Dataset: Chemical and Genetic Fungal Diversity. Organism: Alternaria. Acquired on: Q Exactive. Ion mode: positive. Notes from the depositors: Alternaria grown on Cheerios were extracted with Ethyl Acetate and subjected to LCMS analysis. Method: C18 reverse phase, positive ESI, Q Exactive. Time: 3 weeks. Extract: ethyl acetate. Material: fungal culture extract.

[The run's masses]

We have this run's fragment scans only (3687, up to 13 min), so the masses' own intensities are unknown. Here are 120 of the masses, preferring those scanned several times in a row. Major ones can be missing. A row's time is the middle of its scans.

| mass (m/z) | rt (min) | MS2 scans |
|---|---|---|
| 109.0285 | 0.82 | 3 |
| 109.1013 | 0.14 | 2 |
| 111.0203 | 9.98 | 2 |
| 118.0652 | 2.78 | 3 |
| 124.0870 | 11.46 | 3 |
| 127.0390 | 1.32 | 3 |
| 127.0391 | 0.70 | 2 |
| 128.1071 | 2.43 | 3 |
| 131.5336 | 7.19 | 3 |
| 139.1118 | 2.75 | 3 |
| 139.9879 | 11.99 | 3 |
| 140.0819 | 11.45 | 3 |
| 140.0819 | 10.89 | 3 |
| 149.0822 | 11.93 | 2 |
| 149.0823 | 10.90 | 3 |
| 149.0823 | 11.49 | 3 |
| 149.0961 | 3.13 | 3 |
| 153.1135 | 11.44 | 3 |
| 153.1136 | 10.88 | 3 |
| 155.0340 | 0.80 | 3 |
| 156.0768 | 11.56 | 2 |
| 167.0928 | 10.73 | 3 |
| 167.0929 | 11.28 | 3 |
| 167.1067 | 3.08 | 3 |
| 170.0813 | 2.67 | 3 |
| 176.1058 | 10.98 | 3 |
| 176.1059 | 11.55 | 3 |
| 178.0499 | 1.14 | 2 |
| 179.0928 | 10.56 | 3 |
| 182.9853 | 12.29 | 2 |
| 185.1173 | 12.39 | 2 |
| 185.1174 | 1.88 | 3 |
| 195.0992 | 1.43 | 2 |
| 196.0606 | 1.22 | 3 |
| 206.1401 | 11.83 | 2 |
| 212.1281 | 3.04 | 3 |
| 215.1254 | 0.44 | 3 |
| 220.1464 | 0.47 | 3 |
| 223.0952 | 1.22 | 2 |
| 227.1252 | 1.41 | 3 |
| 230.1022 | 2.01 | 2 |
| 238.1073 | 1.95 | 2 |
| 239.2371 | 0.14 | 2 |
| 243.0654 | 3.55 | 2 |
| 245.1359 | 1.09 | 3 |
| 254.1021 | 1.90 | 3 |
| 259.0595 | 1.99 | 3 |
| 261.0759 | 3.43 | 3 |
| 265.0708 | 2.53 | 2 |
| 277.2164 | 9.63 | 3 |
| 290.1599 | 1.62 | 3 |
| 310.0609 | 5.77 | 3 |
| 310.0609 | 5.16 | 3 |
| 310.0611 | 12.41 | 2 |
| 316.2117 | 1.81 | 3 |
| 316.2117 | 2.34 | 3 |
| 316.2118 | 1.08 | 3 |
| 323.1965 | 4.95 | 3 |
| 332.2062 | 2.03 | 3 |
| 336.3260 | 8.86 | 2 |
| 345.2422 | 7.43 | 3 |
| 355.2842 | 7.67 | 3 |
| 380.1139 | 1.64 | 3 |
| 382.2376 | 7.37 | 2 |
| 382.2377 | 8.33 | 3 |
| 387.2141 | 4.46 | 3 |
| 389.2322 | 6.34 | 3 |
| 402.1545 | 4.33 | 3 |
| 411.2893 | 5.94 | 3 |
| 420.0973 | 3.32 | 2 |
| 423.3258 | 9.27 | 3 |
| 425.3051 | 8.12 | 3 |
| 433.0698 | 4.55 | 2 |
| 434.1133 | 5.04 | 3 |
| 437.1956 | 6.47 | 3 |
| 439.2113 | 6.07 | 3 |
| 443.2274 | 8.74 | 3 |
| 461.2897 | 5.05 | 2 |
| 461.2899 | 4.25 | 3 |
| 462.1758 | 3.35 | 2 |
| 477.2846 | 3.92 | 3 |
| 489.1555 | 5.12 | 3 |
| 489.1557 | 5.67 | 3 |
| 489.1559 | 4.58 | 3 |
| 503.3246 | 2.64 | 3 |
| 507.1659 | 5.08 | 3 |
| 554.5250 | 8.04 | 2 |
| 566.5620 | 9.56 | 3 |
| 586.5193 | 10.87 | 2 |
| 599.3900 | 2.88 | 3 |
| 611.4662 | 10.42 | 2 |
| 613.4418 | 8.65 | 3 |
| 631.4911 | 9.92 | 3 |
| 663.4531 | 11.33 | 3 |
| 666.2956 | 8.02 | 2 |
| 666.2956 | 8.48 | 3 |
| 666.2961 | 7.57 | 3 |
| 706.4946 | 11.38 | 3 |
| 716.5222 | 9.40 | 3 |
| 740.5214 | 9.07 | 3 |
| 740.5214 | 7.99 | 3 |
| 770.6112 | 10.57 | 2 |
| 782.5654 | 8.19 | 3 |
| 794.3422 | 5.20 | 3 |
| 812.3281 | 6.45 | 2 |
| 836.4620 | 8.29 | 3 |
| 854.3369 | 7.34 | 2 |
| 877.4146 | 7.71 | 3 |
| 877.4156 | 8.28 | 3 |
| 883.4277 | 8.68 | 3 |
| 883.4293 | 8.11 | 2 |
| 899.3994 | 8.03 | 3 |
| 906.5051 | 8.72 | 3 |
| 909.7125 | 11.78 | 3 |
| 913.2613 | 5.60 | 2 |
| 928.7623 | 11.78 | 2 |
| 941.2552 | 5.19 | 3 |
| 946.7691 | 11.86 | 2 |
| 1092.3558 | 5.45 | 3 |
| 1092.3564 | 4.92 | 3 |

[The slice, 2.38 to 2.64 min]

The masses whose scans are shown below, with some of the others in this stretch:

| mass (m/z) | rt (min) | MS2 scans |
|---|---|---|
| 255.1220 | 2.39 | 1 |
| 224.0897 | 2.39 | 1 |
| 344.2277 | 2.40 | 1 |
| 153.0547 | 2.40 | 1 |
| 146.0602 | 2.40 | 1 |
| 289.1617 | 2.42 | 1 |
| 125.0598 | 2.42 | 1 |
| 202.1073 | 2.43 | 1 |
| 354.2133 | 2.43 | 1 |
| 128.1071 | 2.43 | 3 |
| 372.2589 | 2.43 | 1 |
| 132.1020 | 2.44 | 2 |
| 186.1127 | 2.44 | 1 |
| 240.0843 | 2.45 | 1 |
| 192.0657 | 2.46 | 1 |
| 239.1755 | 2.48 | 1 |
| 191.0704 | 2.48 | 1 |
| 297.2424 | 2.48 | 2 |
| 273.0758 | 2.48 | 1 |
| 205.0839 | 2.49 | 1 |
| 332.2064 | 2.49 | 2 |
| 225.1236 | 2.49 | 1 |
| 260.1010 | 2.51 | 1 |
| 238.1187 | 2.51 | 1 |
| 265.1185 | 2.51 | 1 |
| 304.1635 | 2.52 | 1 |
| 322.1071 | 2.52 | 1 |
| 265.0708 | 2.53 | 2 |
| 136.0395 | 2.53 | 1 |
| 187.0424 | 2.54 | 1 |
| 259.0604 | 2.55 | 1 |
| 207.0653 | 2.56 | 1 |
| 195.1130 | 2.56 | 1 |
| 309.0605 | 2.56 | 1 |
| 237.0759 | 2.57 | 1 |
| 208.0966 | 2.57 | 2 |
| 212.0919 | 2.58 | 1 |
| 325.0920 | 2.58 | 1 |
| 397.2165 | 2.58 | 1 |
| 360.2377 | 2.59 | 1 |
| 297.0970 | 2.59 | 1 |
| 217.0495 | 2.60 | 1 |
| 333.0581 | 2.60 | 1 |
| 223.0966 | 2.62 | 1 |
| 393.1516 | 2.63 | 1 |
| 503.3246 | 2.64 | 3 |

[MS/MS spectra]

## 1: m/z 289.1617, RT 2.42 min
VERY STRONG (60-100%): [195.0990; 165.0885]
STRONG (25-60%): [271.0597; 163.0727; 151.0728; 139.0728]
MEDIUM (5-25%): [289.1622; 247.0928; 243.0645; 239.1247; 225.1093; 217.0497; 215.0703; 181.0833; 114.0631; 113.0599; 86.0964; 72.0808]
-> C10H21N6O4+; most likely C10H20N6O4 as [M+H]+. No structure assigned. Estimated probability 0.78. Likely class: Organooxygen compounds.
Chance of each structure for C10H20N6O4 [M+H]+:
- COCNc1nc(NCOC)nc(N(CO)COC)n1, p=0.33
- COCN(CO)c1nc(N)nc(N(COC)COC)n1, p=0.23
- not listed, p=0.44
Peaks:
- 72.0808: C4H10N+
- 86.0964: C5H12N+
- 113.0599: C6H9O2+
- 195.0990: C7H11N6O+
- 225.1093: C8H13N6O2+
- 239.1247: C9H15N6O2+
- 289.1622: C10H21N6O4+ precursor

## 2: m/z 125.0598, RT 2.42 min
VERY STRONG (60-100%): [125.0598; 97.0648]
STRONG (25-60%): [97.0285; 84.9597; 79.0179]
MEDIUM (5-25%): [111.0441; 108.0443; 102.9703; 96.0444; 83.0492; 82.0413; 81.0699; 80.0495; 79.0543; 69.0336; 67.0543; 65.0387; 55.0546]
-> C7H9O2+; most likely C7H8O2 as [M+H]+. No structure assigned. Estimated probability 0.76.
Chance of each structure for C7H8O2 [M+H]+:
- Gastrodigenin, OCc1ccc(O)cc1, p=0.06
- Methylhydroquinone, Cc1cc(O)ccc1O, p=0.04
- 3-hydroxybenzyl alcohol, OCc1cccc(O)c1, p=0.04
- not listed, p=0.86
Peaks:
- 55.0546: C4H7+ loss of C3H2O2
- 65.0387: C5H5+ loss of C2H4O2
- 67.0543: C5H7+ loss of C2H2O2
- 69.0336: C4H5O+ loss of C3H4O
- 79.0179: C5H3O+ loss of C2H6O
- 79.0543: C6H7+ loss of CH2O2
- 81.0699: C6H9+ loss of CO2
- 83.0492: C5H7O+ loss of C2H2O
- 97.0285: C5H5O2+ loss of C2H4
- 97.0648: C6H9O+ loss of CO
- 111.0441: C6H7O2+ loss of CH2
- 125.0598: C7H9O2+ precursor

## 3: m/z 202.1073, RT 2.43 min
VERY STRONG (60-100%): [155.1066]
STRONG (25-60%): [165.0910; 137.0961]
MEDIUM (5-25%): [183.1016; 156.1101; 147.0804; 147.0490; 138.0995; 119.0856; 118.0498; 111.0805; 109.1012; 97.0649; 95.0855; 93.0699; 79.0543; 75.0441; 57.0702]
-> Ion formula probably C9H16NO4+.

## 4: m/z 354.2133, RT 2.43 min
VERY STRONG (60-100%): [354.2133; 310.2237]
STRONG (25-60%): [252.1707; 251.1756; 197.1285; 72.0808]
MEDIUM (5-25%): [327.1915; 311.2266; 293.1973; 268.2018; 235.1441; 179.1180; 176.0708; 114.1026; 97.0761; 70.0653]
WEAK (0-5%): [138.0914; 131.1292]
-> Ion formula probably C16H28N5O4+. Estimated probability 0.54.
Peaks:
- 70.0653: C4H8N+
- 72.0808: C4H10N+
- 97.0761: C5H9N2+
- 114.1026: C5H12N3+
- 131.1292: C5H15N4+
- 138.0914: C8H12NO+
- 176.0708: C10H10NO2+
- 179.1180: C10H15N2O+
- 197.1285: C10H17N2O2+
- 235.1441: C13H19N2O2+
- 251.1756: C14H23N2O2+
- 252.1707: C13H22N3O2+
- 268.2018: C14H26N3O2+ loss of C2H2N2O2
- 293.1973: C15H25N4O2+ loss of CH3NO2
- 310.2237: C15H28N5O2+ loss of CO2
- 354.2133: C16H28N5O4+ precursor

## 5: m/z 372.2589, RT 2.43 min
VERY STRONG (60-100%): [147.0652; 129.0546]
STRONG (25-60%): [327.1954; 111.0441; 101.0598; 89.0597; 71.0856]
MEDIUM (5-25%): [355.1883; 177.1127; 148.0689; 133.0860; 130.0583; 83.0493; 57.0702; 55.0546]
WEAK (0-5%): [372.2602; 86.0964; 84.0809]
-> C16H38NO8+; most likely C16H34O8 as [M+NH4]+. No structure assigned. Estimated probability 0.88. Likely class: Organooxygen compounds. This scan alone may not settle the call.
Chance of each structure for C16H34O8 [M+NH4]+:
- CCOCCOCCOCCOCCOCCOCCOCCO, p=0.16
- not listed, p=0.84
Peaks:
- 55.0546: C4H7+
- 57.0702: C4H9+
- 71.0856: C5H11+
- 83.0493: C5H7O+
- 89.0597: C4H9O2+
- 101.0598: C5H9O2+
- 111.0441: C6H7O2+
- 129.0546: C6H9O3+
- 133.0860: C6H13O3+
- 147.0652: C6H11O4+
- 177.1127: C8H17O4+
- 372.2602: C16H38NO8+ precursor

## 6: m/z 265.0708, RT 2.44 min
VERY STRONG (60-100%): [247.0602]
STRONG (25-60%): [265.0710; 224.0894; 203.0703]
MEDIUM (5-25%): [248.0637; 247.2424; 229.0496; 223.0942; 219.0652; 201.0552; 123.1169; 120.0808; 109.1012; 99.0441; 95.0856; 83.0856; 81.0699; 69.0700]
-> C13H13O6+; most likely C13H12O6 as [M+H]+. No structure assigned. Estimated probability 0.79.
Peaks:
- 69.0700: C5H9+
- 81.0699: C6H9+
- 99.0441: C5H7O2+
- 201.0552: C12H9O3+ loss of CH2O2 + H2O
- 203.0703: C12H11O3+ loss of CH2O3
- 219.0652: C12H11O4+ loss of CH2O2
- 229.0496: C13H9O4+ loss of 2 H2O
- 247.0602: C13H11O5+ loss of H2O
- 265.0710: C13H13O6+ precursor

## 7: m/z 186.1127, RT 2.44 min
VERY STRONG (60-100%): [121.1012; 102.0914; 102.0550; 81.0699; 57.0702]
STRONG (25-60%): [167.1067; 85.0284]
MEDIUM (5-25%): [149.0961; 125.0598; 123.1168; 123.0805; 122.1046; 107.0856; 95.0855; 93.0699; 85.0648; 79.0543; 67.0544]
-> C9H16NO3+; most likely C9H15NO3 as [M+H]+. No structure assigned. Estimated probability 0.82.
Chance of each structure for C9H15NO3 [M+H]+:
- CC(=O)CC(=O)NC(=O)CC(C)C (in silico), p=0.07
- 2-methyl-N-(3-oxobutanoyl)butanamide, CCC(C)C(=O)NC(=O)CC(C)=O, p=0.06
- N-(3-oxobutanoyl)pentanamide, CCCCC(=O)NC(=O)CC(C)=O, p=0.04
- not listed, p=0.83
Peaks:
- 57.0702: C4H9+
- 67.0544: C5H7+
- 79.0543: C6H7+
- 81.0699: C6H9+
- 85.0284: C4H5O2+
- 85.0648: C5H9O+
- 93.0699: C7H9+ loss of C2H7NO3
- 95.0855: C7H11+ loss of C2H5NO3
- 102.0550: C4H8NO2+ loss of C5H8O
- 102.0914: C5H12NO+ loss of C4H4O2
- 107.0856: C8H11+ loss of CH5NO3
- 123.0805: C8H11O+ loss of CH5NO2
- 125.0598: C7H9O2+ loss of C2H7NO

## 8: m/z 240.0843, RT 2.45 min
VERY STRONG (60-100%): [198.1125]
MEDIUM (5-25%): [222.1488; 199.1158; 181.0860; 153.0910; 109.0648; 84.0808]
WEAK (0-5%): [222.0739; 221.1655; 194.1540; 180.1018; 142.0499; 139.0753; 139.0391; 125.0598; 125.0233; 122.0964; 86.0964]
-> By mass alone: 109.0648 C7H9O+, 84.0808 C5H10N+.

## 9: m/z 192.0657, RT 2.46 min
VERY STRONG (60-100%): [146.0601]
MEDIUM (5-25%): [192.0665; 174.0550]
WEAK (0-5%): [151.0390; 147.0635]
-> Likely (2-oxo-2,3-dihydro-1H-indol-3-yl)acetic acid, O=C(O)CC1C(O)=Nc2ccccc21 (C10H9NO3, [M+H]+). Estimated probability 0.78. Likely class: Indoles and derivatives.
Chance of each structure for C10H9NO3 [M+H]+:
- (2-oxo-2,3-dihydro-1H-indol-3-yl)acetic acid, O=C(O)CC1C(O)=Nc2ccccc21, p=0.78
- 4-hydroxy-1,2-dihydroquinoline-2-carboxylic acid, O=C(O)C1C=C(O)c2ccccc2N1, p=0.03
- not listed, p=0.19
Peaks:
- 146.0601: C9H8NO+ loss of CH2O2
- 174.0550: C10H8NO2+ loss of H2O
- 192.0665: C10H10NO3+ precursor

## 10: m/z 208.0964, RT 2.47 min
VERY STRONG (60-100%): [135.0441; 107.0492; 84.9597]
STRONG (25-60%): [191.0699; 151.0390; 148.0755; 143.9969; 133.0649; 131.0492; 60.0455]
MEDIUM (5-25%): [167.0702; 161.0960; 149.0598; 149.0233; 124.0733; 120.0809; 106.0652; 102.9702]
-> [M+H]+ of C11H13NO3; best candidate, uncertain: 3-acetamido-3-phenylpropanoic acid, CC(=O)NC(CC(=O)O)c1ccccc1. Estimated probability 0.56.
Chance of each structure for C11H13NO3 [M+H]+:
- 3-acetamido-3-phenylpropanoic acid, CC(=O)NC(CC(=O)O)c1ccccc1, p=0.56
- not listed, p=0.44
Peaks:
- 106.0652: C7H8N+
- 107.0492: C7H7O+
- 120.0809: C8H10N+ loss of C3H4O3
- 131.0492: C9H7O+ loss of C2H7NO2
- 133.0649: C9H9O+ loss of C2H5NO2
- 135.0441: C8H7O2+ loss of C3H7NO
- 148.0755: C9H10NO+ loss of C2H4O2
- 149.0233: C8H5O3+ loss of C3H9N
- 149.0598: C9H9O2+ loss of C2H5NO
- 151.0390: C8H7O3+ loss of C3H7N
- 167.0702: C9H11O3+ loss of C2H3N
- 191.0699: C11H11O3+ loss of NH3

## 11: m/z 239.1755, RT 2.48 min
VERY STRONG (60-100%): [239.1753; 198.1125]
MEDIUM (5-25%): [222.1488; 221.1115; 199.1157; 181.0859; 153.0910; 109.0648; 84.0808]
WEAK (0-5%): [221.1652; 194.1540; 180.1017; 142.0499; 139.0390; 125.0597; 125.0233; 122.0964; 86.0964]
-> Mass differences fit NH3 to 222.1488. By mass alone: 109.0648 C7H9O+, 84.0808 C5H10N+.

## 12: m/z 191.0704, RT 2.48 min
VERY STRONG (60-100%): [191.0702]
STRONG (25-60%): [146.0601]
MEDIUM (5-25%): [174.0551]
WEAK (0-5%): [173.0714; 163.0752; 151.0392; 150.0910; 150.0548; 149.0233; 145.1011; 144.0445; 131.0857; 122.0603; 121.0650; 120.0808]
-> Likely calcium adduct ion: CaC5H15N2O3+. Estimated probability 0.56.

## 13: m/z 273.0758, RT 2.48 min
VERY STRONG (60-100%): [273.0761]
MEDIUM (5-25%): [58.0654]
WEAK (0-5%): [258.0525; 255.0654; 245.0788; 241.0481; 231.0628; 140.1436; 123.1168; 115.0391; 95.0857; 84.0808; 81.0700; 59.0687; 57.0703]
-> Ion formula probably C15H13O5+.

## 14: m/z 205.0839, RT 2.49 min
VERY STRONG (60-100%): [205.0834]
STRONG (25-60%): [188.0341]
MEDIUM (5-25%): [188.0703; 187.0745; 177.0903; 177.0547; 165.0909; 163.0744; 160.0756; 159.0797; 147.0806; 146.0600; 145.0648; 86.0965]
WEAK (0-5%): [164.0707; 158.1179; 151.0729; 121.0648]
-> Mass differences fit H2O to 187.0745, C2H2O to 163.0744. By mass alone: 121.0648 C8H9O+, 86.0965 C5H12N+. Commonly read as 86.0965 (leucine or isoleucine immonium), though other structures fit.

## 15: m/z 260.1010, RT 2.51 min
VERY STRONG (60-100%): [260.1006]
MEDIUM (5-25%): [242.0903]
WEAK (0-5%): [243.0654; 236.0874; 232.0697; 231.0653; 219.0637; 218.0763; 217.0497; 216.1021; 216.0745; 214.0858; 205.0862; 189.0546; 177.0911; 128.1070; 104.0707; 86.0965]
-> Ion formula probably C11H15N3NaO3+. Another ion of the same compound would help confirm this. Estimated probability 0.74.
Peaks:
- 86.0965: C5H12N+
- 104.0707: C4H10NO2+
- 128.1070: C7H14NO+
- 216.0745: C9H11N3NaO2+ loss of C2H4O
- 242.0903: C11H13N3NaO2+ loss of H2O
- 260.1006: C11H15N3NaO3+ precursor

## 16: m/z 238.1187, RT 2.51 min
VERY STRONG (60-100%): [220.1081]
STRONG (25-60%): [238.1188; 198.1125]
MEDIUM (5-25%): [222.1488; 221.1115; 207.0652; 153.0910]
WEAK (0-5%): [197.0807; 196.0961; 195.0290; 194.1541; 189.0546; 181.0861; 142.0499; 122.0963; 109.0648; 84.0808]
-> Ion formula probably C11H16N3O3+. This scan alone may not settle the call. Estimated probability 0.76.
Peaks:
- 84.0808: C5H10N+
- 109.0648: C7H9O+
- 153.0910: C9H13O2+ loss of C2H3N3O
- 198.1125: C10H16NO3+ loss of CN2
- 220.1081: C11H14N3O2+ loss of H2O
- 238.1188: C11H16N3O3+ precursor

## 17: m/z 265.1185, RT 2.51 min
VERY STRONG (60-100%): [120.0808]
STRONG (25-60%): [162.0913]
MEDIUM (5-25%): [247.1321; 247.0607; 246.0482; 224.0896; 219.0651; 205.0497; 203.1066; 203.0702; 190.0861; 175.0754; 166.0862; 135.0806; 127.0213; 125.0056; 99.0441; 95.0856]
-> C13H17N2O4+; most likely C13H16N2O4 as [M+H]+. No structure assigned. Estimated probability 0.96.
Chance of each structure for C13H16N2O4 [M+H]+:
- 2-[[(2S)-2-acetamido-3-phenylpropanoyl]amino]acetic acid, CC(=O)NC(Cc1ccccc1)C(=O)NCC(=O)O, p=0.19
- 2-[(2-acetamidoacetyl)amino]-3-phenylpropanoic acid, CC(=O)NCC(=O)NC(Cc1ccccc1)C(=O)O, p=0.06
- not listed, p=0.75
Peaks:
- 95.0856: C7H11+
- 99.0441: C5H7O2+
- 120.0808: C8H10N+
- 135.0806: C9H11O+
- 162.0913: C10H12NO+
- 166.0862: C9H12NO2+ loss of C4H5NO2
- 175.0754: C11H11O2+ loss of C2H6N2O2
- 190.0861: C11H12NO2+ loss of C2H5NO2
- 203.0702: C12H11O3+ loss of CH6N2O
- 205.0497: C11H9O4+ loss of C2H8N2
- 219.0651: C12H11O4+ loss of CH6N2

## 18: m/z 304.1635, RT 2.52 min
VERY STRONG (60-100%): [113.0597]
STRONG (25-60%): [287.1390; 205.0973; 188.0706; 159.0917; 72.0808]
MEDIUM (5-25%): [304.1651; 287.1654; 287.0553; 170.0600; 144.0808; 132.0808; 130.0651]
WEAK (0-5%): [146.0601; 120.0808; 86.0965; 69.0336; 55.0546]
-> Ranked ion formulas (unconfirmed): C14H23N3NaO3+ 0.15. By mass alone: 132.0808 C9H10N+, 113.0597 C6H9O2+, 72.0808 C4H10N+.

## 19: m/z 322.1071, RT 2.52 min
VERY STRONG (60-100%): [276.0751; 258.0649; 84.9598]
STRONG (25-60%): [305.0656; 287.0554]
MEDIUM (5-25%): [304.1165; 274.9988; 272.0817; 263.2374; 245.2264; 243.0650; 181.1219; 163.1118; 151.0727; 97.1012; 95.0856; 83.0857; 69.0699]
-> By mass alone: 97.1012 C7H13+, 95.0856 C7H11+, 83.0857 C6H11+, 69.0699 C5H9+.

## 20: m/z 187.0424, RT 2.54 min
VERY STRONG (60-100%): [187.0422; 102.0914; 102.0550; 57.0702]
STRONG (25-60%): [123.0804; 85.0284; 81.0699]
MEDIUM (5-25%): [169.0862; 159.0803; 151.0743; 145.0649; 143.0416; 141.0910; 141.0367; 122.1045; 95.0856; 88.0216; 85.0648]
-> Mass differences fit CH2O2 to 141.0367. By mass alone: 123.0804 C8H11O+, 95.0856 C7H11+, 85.0648 C5H9O+, 85.0284 C4H5O2+, 81.0699 C6H9+, 57.0702 C4H9+.

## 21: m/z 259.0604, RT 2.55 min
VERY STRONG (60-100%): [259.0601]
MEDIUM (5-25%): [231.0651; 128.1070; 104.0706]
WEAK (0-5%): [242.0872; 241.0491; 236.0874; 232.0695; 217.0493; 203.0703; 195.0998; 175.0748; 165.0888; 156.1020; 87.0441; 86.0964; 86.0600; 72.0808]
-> Mass differences fit CO to 231.0651. By mass alone: 104.0706 C4H10NO2+, 87.0441 C4H7O2+, 86.0600 C4H8NO+, 72.0808 C4H10N+.

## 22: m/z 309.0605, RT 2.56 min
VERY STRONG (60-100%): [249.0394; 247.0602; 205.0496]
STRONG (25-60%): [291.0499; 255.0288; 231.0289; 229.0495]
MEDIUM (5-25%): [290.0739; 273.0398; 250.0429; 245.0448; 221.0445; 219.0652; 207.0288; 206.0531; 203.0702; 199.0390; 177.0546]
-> The ion is C14H13O8+. Estimated probability 1.00.
Peaks:
- 177.0546: C10H9O3+
- 199.0390: C12H7O3+
- 203.0702: C12H11O3+
- 205.0496: C11H9O4+
- 207.0288: C10H7O5+
- 219.0652: C12H11O4+ loss of C2H2O4
- 221.0445: C11H9O5+ loss of C3H4O3
- 229.0495: C13H9O4+ loss of CH4O4
- 231.0289: C12H7O5+ loss of C2H6O3
- 245.0448: C13H9O5+ loss of CH2O2 + H2O
- 247.0602: C13H11O5+ loss of CH2O3
- 249.0394: C12H9O6+ loss of C2H4O2
- 273.0398: C14H9O6+ loss of 2 H2O
- 291.0499: C14H11O7+ loss of H2O

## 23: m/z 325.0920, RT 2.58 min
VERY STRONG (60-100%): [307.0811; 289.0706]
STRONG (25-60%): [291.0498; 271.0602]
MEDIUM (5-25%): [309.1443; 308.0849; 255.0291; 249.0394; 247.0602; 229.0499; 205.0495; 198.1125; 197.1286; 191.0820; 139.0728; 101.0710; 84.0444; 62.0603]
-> C15H17O8+; most likely C15H16O8 as [M+H]+. No structure assigned. Estimated probability 0.94.
Peaks:
- 205.0495: C11H9O4+
- 229.0499: C13H9O4+
- 247.0602: C13H11O5+ loss of C2H6O3
- 249.0394: C12H9O6+ loss of C3H8O2
- 271.0602: C15H11O5+ loss of 3 H2O
- 289.0706: C15H13O6+ loss of 2 H2O
- 291.0498: C14H11O7+
- 307.0811: C15H15O7+ loss of H2O

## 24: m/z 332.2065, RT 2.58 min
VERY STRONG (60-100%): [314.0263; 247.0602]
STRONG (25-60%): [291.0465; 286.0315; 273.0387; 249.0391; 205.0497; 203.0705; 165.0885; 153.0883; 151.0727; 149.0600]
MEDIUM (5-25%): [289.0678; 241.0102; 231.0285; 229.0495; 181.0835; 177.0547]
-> Ion formula probably C16H30NO6+. This scan alone may not settle the call. Some main peaks are unassigned, so the spectrum may be mixed.

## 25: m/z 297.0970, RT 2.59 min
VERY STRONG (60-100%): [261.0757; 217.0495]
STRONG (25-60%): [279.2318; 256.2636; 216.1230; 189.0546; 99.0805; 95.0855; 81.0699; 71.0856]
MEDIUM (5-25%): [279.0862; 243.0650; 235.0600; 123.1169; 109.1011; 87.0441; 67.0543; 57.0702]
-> Mass differences fit H2O to 279.0862, 2 H2O to 261.0757, 3 H2O to 243.0650. By mass alone: 123.1169 C9H15+, 109.1011 C8H13+, 99.0805 C6H11O+, 95.0855 C7H11+, 87.0441 C4H7O2+, 81.0699 C6H9+, 71.0856 C5H11+, 67.0543 C5H7+, 57.0702 C4H9+.

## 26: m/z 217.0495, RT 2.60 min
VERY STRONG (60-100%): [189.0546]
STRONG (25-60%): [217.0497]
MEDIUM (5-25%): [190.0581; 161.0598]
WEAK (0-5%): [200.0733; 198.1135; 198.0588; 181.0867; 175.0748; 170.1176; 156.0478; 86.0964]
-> Ion formula probably C12H9O4+. This scan alone may not settle the call. Estimated probability 0.81.
Peaks:
- 161.0598: C10H9O2+ loss of C2O2
- 189.0546: C11H9O3+ loss of CO
- 217.0497: C12H9O4+ precursor

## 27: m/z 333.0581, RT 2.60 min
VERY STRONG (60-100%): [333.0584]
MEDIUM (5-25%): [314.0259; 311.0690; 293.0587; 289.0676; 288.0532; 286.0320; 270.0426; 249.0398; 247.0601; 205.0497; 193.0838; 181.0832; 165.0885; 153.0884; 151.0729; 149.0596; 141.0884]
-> Mass differences fit CO2 to 289.0676.

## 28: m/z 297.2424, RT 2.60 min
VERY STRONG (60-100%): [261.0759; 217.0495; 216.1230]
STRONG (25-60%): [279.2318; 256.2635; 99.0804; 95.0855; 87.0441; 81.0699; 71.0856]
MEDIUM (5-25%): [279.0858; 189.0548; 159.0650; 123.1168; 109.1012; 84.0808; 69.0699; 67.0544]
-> Mass differences fit H2O to 279.2318. By mass alone: 123.1168 C9H15+, 109.1012 C8H13+, 99.0804 C6H11O+, 95.0855 C7H11+, 87.0441 C4H7O2+, 84.0808 C5H10N+, 81.0699 C6H9+, 71.0856 C5H11+, 69.0699 C5H9+, 67.0544 C5H7+. Commonly read as 84.0808 (lysine or pipecolate immonium), though other structures fit.

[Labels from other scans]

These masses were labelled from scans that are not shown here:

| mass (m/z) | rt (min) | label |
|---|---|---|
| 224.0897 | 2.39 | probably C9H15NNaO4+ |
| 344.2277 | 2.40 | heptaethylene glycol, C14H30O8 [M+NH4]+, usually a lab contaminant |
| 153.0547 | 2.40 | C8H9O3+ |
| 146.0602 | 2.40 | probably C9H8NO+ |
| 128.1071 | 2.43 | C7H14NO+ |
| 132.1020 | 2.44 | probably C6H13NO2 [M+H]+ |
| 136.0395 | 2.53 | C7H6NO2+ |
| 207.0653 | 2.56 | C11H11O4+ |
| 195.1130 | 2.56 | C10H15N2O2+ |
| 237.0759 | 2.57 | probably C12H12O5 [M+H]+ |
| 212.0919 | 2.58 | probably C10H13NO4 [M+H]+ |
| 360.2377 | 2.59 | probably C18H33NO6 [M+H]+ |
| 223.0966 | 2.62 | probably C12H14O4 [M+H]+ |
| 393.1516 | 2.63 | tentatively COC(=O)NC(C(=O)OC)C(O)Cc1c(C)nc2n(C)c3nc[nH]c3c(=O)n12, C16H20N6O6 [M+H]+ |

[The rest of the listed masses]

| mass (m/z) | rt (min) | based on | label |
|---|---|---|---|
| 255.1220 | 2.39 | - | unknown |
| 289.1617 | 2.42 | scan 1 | probably C10H20N6O4 [M+H]+ |
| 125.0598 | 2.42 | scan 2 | probably C7H8O2 [M+H]+ |
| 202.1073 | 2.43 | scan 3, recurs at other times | tentatively C9H16NO4+ (perhaps background, or a peak's tail) |
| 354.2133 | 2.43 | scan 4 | tentatively C16H28N5O4+ |
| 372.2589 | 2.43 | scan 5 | probably C16H34O8 [M+NH4]+ |
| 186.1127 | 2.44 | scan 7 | probably C9H15NO3 [M+H]+ |
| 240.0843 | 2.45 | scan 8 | unknown |
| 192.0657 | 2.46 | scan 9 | likely (2-oxo-2,3-dihydro-1H-indol-3-yl)acetic acid, C10H9NO3 [M+H]+ |
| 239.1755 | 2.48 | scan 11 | unknown |
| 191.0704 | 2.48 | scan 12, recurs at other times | probably a calcium adduct ion (perhaps background, or a peak's tail) |
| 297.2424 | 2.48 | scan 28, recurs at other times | unknown (perhaps background, or a peak's tail) |
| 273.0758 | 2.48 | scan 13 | tentatively C15H13O5+ |
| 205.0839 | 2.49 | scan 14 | unknown |
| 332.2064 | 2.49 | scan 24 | tentatively C16H30NO6+ (the spectrum may be mixed) |
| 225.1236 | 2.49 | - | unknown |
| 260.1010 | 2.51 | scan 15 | tentatively C11H15N3NaO3+ |
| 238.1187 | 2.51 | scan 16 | tentatively C11H16N3O3+ |
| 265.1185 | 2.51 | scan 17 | probably C13H16N2O4 [M+H]+ |
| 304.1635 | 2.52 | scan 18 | unknown |
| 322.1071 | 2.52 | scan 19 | unknown |
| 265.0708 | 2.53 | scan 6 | probably C13H12O6 [M+H]+ |
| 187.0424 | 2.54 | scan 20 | unknown |
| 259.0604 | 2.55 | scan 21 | unknown |
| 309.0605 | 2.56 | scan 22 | C14H13O8+ |
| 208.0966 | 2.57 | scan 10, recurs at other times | tentatively 3-acetamido-3-phenylpropanoic acid, C11H13NO3 [M+H]+ (perhaps background, or a peak's tail) |
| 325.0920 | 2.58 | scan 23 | probably C15H16O8 [M+H]+ |
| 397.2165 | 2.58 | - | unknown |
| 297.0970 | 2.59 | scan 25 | unknown |
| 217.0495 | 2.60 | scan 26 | tentatively C12H9O4+ |
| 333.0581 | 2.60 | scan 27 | unknown |
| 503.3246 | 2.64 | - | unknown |